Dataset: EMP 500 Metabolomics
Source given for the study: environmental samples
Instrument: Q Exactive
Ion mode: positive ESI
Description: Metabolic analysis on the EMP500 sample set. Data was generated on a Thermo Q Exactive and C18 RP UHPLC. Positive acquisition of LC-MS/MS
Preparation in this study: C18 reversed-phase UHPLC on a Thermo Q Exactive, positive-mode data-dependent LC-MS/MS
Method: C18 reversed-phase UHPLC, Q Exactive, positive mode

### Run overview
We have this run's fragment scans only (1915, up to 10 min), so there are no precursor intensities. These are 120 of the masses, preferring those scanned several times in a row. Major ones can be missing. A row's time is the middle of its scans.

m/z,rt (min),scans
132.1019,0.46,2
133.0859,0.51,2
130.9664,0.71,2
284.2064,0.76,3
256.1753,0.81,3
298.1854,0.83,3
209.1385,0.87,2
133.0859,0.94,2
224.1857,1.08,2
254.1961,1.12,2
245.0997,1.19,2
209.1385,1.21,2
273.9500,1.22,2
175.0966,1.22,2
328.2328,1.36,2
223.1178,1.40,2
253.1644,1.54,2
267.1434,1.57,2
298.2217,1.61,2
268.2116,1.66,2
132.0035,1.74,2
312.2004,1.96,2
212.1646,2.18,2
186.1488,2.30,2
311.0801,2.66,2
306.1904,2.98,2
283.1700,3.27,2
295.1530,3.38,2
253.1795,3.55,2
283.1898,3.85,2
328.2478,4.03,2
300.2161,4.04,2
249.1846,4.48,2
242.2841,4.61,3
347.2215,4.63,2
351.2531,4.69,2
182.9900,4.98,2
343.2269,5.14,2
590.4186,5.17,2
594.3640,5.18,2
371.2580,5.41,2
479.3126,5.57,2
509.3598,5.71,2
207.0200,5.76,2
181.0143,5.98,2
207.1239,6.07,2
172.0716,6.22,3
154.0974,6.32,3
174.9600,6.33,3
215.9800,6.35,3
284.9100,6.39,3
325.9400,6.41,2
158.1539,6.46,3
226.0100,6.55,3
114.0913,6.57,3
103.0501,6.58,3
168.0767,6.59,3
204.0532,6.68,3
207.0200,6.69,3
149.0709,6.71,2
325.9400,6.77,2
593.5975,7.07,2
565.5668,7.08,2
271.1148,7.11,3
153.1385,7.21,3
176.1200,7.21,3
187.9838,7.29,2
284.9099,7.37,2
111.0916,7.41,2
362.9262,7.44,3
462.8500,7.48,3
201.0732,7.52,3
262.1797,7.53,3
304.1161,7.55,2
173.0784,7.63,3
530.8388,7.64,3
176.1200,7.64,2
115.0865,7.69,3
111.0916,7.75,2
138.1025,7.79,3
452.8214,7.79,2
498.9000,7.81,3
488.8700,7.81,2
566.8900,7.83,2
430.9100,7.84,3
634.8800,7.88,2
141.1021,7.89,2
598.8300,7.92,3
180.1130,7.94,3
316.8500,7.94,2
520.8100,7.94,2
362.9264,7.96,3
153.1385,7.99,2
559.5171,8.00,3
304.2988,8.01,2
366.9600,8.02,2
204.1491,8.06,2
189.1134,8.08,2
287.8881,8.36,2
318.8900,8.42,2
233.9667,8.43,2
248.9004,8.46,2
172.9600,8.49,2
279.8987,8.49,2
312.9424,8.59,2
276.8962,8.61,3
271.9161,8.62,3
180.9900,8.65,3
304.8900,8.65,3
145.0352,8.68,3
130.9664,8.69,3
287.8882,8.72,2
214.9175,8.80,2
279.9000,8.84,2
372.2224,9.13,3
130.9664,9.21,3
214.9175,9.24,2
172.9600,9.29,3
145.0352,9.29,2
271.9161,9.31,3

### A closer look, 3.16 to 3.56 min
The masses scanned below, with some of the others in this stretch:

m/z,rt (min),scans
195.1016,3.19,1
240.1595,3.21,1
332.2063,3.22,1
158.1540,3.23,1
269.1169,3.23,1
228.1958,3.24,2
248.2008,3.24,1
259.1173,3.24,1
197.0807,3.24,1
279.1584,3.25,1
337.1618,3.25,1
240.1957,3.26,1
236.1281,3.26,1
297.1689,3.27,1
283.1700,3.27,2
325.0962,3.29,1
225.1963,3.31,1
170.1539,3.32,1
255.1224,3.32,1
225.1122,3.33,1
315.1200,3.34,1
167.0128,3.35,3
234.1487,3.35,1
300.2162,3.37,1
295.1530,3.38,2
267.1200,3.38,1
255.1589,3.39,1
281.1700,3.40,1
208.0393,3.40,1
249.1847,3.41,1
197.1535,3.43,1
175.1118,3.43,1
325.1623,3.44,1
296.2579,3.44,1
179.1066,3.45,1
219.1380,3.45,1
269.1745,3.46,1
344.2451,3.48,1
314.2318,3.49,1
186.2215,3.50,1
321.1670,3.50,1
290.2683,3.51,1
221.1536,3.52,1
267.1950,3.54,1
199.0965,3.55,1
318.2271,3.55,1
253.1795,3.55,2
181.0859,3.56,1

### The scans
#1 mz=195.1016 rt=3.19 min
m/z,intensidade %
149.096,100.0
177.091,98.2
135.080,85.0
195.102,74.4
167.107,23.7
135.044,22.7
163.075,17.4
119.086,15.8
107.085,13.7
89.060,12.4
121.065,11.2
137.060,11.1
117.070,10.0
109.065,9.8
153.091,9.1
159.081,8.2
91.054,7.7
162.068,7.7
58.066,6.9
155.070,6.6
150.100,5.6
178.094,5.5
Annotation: The ion is C11H15O3+. (p = 1.00).
Peak formulas, by exact mass:
- 91.054 C7H7+
- 107.085 C8H11+ loss of C3H4O3
- 109.065 C7H9O+ loss of C4H6O2
- 117.070 C9H9+ loss of C2H6O3
- 119.086 C9H11+ loss of C2H4O3
- 121.065 C8H9O+ loss of C3H6O2
- 135.044 C8H7O2+ loss of C3H8O
- 135.080 C9H11O+ loss of C2H4O2
- 137.060 C8H9O2+ loss of C3H6O
- 149.096 C10H13O+ loss of CH2O2
- 153.091 C9H13O2+ loss of C2H2O
- 155.070 C8H11O3+ loss of C3H4
- 159.081 C11H11O+ loss of 2 H2O
- 163.075 C10H11O2+ loss of CH4O
- 167.107 C10H15O2+ loss of CO
- 177.091 C11H13O2+ loss of H2O
- 195.102 C11H15O3+ precursor

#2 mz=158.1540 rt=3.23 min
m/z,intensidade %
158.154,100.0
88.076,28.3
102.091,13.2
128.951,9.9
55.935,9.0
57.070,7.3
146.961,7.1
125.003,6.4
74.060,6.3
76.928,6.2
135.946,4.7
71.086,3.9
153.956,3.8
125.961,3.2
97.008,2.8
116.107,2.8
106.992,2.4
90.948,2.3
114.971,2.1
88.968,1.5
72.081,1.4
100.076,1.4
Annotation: C9H20NO+; most likely C9H19NO as [M+H]+. No structure assigned. (p = 0.98).
Peak formulas, by exact mass:
- 57.070 C4H9+
- 71.086 C5H11+ loss of C4H9NO
- 72.081 C4H10N+ loss of C5H10O
- 74.060 C3H8NO+ loss of C6H12
- 88.076 C4H10NO+ loss of C5H10
- 100.076 C5H10NO+ loss of C4H10
- 102.091 C5H12NO+ loss of C4H8
- 116.107 C6H14NO+ loss of C3H6
- 158.154 C9H20NO+ precursor
Candidates for C9H19NO [M+H]+, with the chance of each:
- 41% Nonanamide, CCCCCCCCC(N)=O
- 59% other

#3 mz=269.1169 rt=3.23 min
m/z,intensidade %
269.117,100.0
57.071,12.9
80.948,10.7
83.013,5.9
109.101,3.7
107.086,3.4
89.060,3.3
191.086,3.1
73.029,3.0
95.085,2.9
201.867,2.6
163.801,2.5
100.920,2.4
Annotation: Best ion formula, uncertain: C17H17O3+. (p = 0.69).
Peak formulas, by exact mass:
- 57.071 C4H9+
- 73.029 C3H5O2+
- 83.013 C4H3O2+
- 95.085 C7H11+
- 107.086 C8H11+
- 191.086 C15H11+ loss of C2H6O3
- 269.117 C17H17O3+ precursor

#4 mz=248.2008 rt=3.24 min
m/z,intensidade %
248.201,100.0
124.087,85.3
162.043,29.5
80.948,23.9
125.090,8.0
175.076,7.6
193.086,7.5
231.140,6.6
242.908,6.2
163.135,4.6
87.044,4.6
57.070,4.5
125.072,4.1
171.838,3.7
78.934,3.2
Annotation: Small ions: 57.070 C4H9+.

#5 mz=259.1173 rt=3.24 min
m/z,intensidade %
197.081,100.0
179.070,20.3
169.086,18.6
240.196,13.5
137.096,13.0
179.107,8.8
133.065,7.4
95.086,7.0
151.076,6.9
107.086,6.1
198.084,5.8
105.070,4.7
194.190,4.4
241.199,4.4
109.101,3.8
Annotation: Level 4: C12H19O6+.
Peak formulas, by exact mass:
- 95.086 C7H11+
- 105.070 C8H9+
- 107.086 C8H11+
- 133.065 C9H9O+
- 137.096 C9H13O+
- 151.076 C9H11O2+
- 169.086 C9H13O3+ loss of C3H6O3
- 179.070 C10H11O3+
- 179.107 C11H15O2+ loss of CH4O4
- 197.081 C10H13O4+ loss of C2H6O2

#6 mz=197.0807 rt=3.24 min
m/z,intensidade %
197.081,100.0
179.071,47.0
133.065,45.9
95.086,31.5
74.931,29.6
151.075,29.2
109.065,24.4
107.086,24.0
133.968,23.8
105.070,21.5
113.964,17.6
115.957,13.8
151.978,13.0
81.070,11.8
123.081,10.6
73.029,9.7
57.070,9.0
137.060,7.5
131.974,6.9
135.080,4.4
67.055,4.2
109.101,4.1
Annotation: The ion is C10H13O4+. (p = 1.00).
Peak formulas, by exact mass:
- 57.070 C4H9+
- 67.055 C5H7+
- 73.029 C3H5O2+
- 81.070 C6H9+
- 95.086 C7H11+
- 105.070 C8H9+ loss of C2H4O4
- 107.086 C8H11+ loss of C2H2O4
- 109.065 C7H9O+ loss of C3H4O3
- 109.101 C8H13+ loss of C2O4
- 123.081 C8H11O+ loss of C2H2O3
- 133.065 C9H9O+ loss of CH2O2 + H2O
- 135.080 C9H11O+ loss of CH2O3
- 137.060 C8H9O2+ loss of C2H4O2
- 151.075 C9H11O2+ loss of CH2O2
- 179.071 C10H11O3+ loss of H2O
- 197.081 C10H13O4+ precursor

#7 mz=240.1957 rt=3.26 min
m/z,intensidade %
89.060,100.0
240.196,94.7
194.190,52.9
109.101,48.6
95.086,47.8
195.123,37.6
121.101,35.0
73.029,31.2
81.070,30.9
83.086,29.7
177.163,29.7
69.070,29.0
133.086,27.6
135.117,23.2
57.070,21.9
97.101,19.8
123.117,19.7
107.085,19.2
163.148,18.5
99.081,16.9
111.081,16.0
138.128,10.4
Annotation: The ion is C14H26NO2+. (p = 0.93).
Peak formulas, by exact mass:
- 57.070 C4H9+
- 69.070 C5H9+
- 73.029 C3H5O2+
- 81.070 C6H9+
- 83.086 C6H11+
- 95.086 C7H11+
- 97.101 C7H13+
- 99.081 C6H11O+
- 107.085 C8H11+
- 109.101 C8H13+
- 111.081 C7H11O+
- 121.101 C9H13+
- 123.117 C9H15+
- 135.117 C10H15+
- 138.128 C9H16N+
- 163.148 C12H19+ loss of C2H7NO2
- 177.163 C13H21+ loss of CH5NO2
- 194.190 C13H24N+ loss of CH2O2
- 240.196 C14H26NO2+ precursor

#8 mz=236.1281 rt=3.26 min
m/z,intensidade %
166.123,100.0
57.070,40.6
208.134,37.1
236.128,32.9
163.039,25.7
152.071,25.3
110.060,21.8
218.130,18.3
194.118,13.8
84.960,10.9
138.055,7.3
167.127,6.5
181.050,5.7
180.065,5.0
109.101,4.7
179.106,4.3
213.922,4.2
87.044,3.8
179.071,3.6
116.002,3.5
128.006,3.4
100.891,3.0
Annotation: C13H18NO3+; most likely C13H17NO3 as [M+H]+. No structure assigned. (p = 0.96). Likely class: Benzene and substituted derivatives.
Peak formulas, by exact mass:
- 57.070 C4H9+
- 109.101 C8H13+
- 110.060 C6H8NO+
- 138.055 C7H8NO2+ loss of C6H10O
- 152.071 C8H10NO2+ loss of C5H8O
- 163.039 C9H7O3+ loss of C4H11N
- 166.123 C10H16NO+ loss of C3H2O2
- 179.106 C11H15O2+ loss of C2H3NO
- 180.065 C9H10NO3+ loss of C4H8
- 194.118 C11H16NO2+ loss of C2H2O
- 208.134 C12H18NO2+ loss of CO
- 236.128 C13H18NO3+ precursor
Candidates for C13H17NO3 [M+H]+, with the chance of each:
- 11% N-(3-tert-butyl-5-formyl-4-hydroxyphenyl)acetamide, CC(=O)Nc1cc(C=O)c(O)c(C(C)(C)C)c1
- 5% (3-acetamido-5-tert-butylphenyl) formate, CC(=O)Nc1cc(OC=O)cc(C(C)(C)C)c1
- 84% other

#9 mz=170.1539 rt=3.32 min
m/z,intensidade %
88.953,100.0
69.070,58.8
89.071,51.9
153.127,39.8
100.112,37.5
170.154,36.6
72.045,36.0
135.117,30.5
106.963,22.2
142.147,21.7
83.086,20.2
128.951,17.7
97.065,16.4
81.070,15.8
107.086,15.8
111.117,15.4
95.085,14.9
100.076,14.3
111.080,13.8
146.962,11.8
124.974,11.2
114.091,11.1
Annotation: C10H20NO+; most likely C10H19NO as [M+H]+. No structure assigned. (p = 0.80).
Peak formulas, by exact mass:
- 69.070 C5H9+
- 72.045 C3H6NO+ loss of C7H14
- 81.070 C6H9+ loss of C4H11NO
- 83.086 C6H11+ loss of C4H9NO
- 95.085 C7H11+ loss of C3H9NO
- 97.065 C6H9O+ loss of C4H11N
- 100.076 C5H10NO+ loss of C5H10
- 100.112 C6H14N+ loss of C4H6O
- 107.086 C8H11+
- 111.080 C7H11O+ loss of C3H9N
- 111.117 C8H15+ loss of C2H5NO
- 114.091 C6H12NO+ loss of C4H8
- 135.117 C10H15+ loss of H2O + NH3
- 153.127 C10H17O+ loss of NH3
- 170.154 C10H20NO+ precursor

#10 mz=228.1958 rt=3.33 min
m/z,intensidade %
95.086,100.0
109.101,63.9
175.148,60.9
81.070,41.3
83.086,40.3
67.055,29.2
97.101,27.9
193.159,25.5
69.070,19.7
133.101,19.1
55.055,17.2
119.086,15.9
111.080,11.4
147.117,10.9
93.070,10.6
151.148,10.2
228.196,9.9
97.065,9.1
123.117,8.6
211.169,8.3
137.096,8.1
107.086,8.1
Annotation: The ion is C13H26NO2+. (p = 1.00). Likely class: Fatty Acyls.
Peak formulas, by exact mass:
- 55.055 C4H7+
- 67.055 C5H7+
- 69.070 C5H9+
- 81.070 C6H9+
- 83.086 C6H11+
- 93.070 C7H9+
- 95.086 C7H11+
- 97.065 C6H9O+
- 97.101 C7H13+
- 107.086 C8H11+
- 109.101 C8H13+
- 111.080 C7H11O+
- 119.086 C9H11+
- 123.117 C9H15+
- 133.101 C10H13+
- 147.117 C11H15+
- 151.148 C11H19+ loss of C2H7NO2
- 175.148 C13H19+ loss of 2 H2O + NH3
- 193.159 C13H21O+ loss of H2O + NH3
- 211.169 C13H23O2+ loss of NH3
- 228.196 C13H26NO2+ precursor

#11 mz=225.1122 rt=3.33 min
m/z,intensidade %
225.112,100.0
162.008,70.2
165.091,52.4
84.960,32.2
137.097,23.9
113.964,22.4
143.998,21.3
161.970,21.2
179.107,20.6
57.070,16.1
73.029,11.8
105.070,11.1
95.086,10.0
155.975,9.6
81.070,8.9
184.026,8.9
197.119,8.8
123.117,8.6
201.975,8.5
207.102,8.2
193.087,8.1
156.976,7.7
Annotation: Best ion formula, uncertain: C12H17O4+.

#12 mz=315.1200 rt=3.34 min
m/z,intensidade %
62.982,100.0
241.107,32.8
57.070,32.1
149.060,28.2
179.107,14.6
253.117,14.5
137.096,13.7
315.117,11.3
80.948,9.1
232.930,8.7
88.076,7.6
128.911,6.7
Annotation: Small ions: 137.096 C9H13O+, 88.076 C4H10NO+, 57.070 C4H9+.

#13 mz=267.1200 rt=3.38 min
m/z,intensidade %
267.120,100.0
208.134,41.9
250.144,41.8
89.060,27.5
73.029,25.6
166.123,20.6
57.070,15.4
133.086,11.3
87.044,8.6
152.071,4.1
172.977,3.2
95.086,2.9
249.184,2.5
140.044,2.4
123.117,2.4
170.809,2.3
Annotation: Small ions: 133.086 C6H13O3+, 123.117 C9H15+, 89.060 C4H9O2+, 87.044 C4H7O2+, 73.029 C3H5O2+, 57.070 C4H9+.

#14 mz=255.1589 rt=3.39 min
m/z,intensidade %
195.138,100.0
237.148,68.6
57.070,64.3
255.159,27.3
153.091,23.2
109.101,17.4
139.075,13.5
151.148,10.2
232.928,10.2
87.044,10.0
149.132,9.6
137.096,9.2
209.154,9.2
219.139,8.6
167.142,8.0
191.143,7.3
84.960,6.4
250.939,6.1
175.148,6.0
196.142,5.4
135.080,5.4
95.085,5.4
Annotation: C14H23O4+; most likely C14H22O4 as [M+H]+. No structure assigned. (p = 0.84).
Peak formulas, by exact mass:
- 57.070 C4H9+
- 87.044 C4H7O2+
- 95.085 C7H11+
- 109.101 C8H13+
- 135.080 C9H11O+
- 137.096 C9H13O+
- 139.075 C8H11O2+
- 149.132 C11H17+
- 151.148 C11H19+
- 153.091 C9H13O2+
- 167.142 C11H19O+ loss of C3H4O3
- 175.148 C13H19+ loss of CH4O4
- 191.143 C13H19O+ loss of CH2O2 + H2O
- 195.138 C12H19O2+ loss of C2H4O2
- 209.154 C13H21O2+ loss of CH2O2
- 219.139 C14H19O2+ loss of 2 H2O
- 237.148 C14H21O3+ loss of H2O
- 255.159 C14H23O4+ precursor

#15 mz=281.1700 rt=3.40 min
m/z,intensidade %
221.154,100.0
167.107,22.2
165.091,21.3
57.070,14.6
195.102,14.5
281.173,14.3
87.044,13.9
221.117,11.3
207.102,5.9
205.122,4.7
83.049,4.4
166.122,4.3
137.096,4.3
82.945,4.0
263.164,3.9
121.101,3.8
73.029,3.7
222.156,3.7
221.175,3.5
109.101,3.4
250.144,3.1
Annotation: Small ions: 87.044 C4H7O2+, 57.070 C4H9+.

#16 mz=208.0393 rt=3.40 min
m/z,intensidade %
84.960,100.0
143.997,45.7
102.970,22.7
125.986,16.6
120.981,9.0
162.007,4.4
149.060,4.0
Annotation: Likely calcium adduct ion: CaC7H10N3O2+. (p = 0.80)

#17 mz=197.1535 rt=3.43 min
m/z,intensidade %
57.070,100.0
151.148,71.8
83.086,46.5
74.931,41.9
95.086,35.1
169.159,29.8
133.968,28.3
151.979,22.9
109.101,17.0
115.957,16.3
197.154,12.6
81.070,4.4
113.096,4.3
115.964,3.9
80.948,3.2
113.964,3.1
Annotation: C12H21O2+; most likely C12H20O2 as [M+H]+. No structure assigned. (p = 0.84).
Peak formulas, by exact mass:
- 57.070 C4H9+
- 81.070 C6H9+
- 83.086 C6H11+
- 95.086 C7H11+
- 109.101 C8H13+ loss of C4H8O2
- 113.096 C7H13O+ loss of C5H8O
- 151.148 C11H19+ loss of CH2O2
- 169.159 C11H21O+ loss of CO
- 197.154 C12H21O2+ precursor

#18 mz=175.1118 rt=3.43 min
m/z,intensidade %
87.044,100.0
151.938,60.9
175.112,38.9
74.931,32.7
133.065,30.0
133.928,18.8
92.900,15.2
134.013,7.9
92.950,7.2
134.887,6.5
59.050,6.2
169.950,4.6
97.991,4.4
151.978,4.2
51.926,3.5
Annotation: Best ion formula, uncertain: C12H15O+. This scan alone may not settle the call. Much of the strong signal is not assigned to this ion.

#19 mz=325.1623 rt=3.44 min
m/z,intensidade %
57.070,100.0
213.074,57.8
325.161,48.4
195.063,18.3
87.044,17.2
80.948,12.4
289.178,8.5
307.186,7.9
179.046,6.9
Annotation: C15H26NaO6+; most likely C15H26O6 as [M+Na]+. No structure assigned. (p = 0.83).
Peak formulas, by exact mass:
- 57.070 C4H9+
- 87.044 C4H7O2+
- 195.063 C8H12NaO4+
- 213.074 C8H14NaO5+
- 325.161 C15H26NaO6+ precursor

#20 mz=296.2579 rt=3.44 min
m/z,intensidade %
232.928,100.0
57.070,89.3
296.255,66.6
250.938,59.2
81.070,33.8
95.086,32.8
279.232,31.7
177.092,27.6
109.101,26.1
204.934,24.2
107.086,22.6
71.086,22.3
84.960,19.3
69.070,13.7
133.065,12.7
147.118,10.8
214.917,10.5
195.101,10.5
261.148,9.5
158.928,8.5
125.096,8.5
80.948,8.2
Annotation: Losses from the precursor: NH3 to 279.232. Small ions: 125.096 C8H13O+, 109.101 C8H13+, 107.086 C8H11+, 95.086 C7H11+, 81.070 C6H9+, 71.086 C5H11+, 69.070 C5H9+, 57.070 C4H9+.

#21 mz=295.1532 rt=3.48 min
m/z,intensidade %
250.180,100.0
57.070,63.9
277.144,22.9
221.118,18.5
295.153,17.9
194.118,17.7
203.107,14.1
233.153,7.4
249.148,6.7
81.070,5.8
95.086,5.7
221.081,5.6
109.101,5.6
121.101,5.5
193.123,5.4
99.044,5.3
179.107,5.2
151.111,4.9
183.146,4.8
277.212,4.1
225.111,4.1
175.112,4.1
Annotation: Best ion formula, uncertain: C16H23O5+. (p = 0.58).
Peak formulas, by exact mass:
- 57.070 C4H9+
- 81.070 C6H9+
- 95.086 C7H11+
- 99.044 C5H7O2+
- 109.101 C8H13+
- 121.101 C9H13+
- 175.112 C12H15O+
- 179.107 C11H15O2+
- 193.123 C12H17O2+
- 203.107 C13H15O2+ loss of C3H8O3
- 221.081 C12H13O4+ loss of C4H10O
- 221.118 C13H17O3+ loss of C3H6O2
- 225.111 C12H17O4+ loss of C4H6O
- 233.153 C15H21O2+ loss of CH2O3
- 249.148 C15H21O3+ loss of CH2O2
- 277.144 C16H21O4+ loss of H2O
- 295.153 C16H23O5+ precursor

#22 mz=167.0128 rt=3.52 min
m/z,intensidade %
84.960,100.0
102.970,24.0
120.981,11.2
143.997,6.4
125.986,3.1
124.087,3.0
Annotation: Likely inorganic or metal-containing ion. (p = 0.80)

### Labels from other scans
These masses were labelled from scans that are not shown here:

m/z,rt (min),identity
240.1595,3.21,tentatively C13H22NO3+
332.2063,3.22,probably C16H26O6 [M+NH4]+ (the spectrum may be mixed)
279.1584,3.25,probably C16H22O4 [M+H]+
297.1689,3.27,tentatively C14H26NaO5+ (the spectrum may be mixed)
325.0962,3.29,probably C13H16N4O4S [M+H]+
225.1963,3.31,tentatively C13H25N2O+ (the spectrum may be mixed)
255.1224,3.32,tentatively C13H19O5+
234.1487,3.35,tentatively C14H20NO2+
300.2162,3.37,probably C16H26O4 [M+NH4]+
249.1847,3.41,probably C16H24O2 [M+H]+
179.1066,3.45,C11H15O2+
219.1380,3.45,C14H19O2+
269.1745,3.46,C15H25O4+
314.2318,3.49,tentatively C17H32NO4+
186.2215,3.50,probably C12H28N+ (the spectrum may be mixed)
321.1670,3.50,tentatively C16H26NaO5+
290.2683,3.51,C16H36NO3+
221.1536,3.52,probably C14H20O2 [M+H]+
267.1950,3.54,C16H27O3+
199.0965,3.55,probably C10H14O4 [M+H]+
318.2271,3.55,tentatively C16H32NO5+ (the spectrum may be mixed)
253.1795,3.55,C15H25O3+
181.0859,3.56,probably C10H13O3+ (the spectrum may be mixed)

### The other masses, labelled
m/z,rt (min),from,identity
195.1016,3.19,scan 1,C11H15O3+
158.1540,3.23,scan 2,probably C9H19NO [M+H]+
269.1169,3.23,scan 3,tentatively C17H17O3+
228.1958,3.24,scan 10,C13H26NO2+
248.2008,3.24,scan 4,no label
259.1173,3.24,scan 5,C12H19O6+
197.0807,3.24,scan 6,C10H13O4+
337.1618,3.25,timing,probably [M+Na]+ of the molecule that gives 332.2063 (C16H26O6)
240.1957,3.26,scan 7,C14H26NO2+
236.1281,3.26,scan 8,probably C13H17NO3 [M+H]+
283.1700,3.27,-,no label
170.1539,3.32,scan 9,probably C10H19NO [M+H]+
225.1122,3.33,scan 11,tentatively C12H17O4+
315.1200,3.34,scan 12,no label
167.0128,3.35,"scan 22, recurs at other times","probably an inorganic or metal-containing ion (perhaps background, or a peak's tail)"
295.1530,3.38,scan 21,tentatively C16H23O5+
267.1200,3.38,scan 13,no label
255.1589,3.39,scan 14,probably C14H22O4 [M+H]+
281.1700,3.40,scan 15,no label
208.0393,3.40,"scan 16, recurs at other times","probably a calcium adduct ion (perhaps background, or a peak's tail)"
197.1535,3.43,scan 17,probably C12H20O2 [M+H]+
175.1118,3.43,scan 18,tentatively C12H15O+ (the spectrum may be mixed)
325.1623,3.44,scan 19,probably C15H26O6 [M+Na]+
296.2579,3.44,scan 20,no label
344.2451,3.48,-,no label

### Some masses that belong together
- At 3.22 min, 2 masses probably come from one molecule, C16H26O6: 332.2063 [M+NH4]+ and 337.1618 [M+Na]+.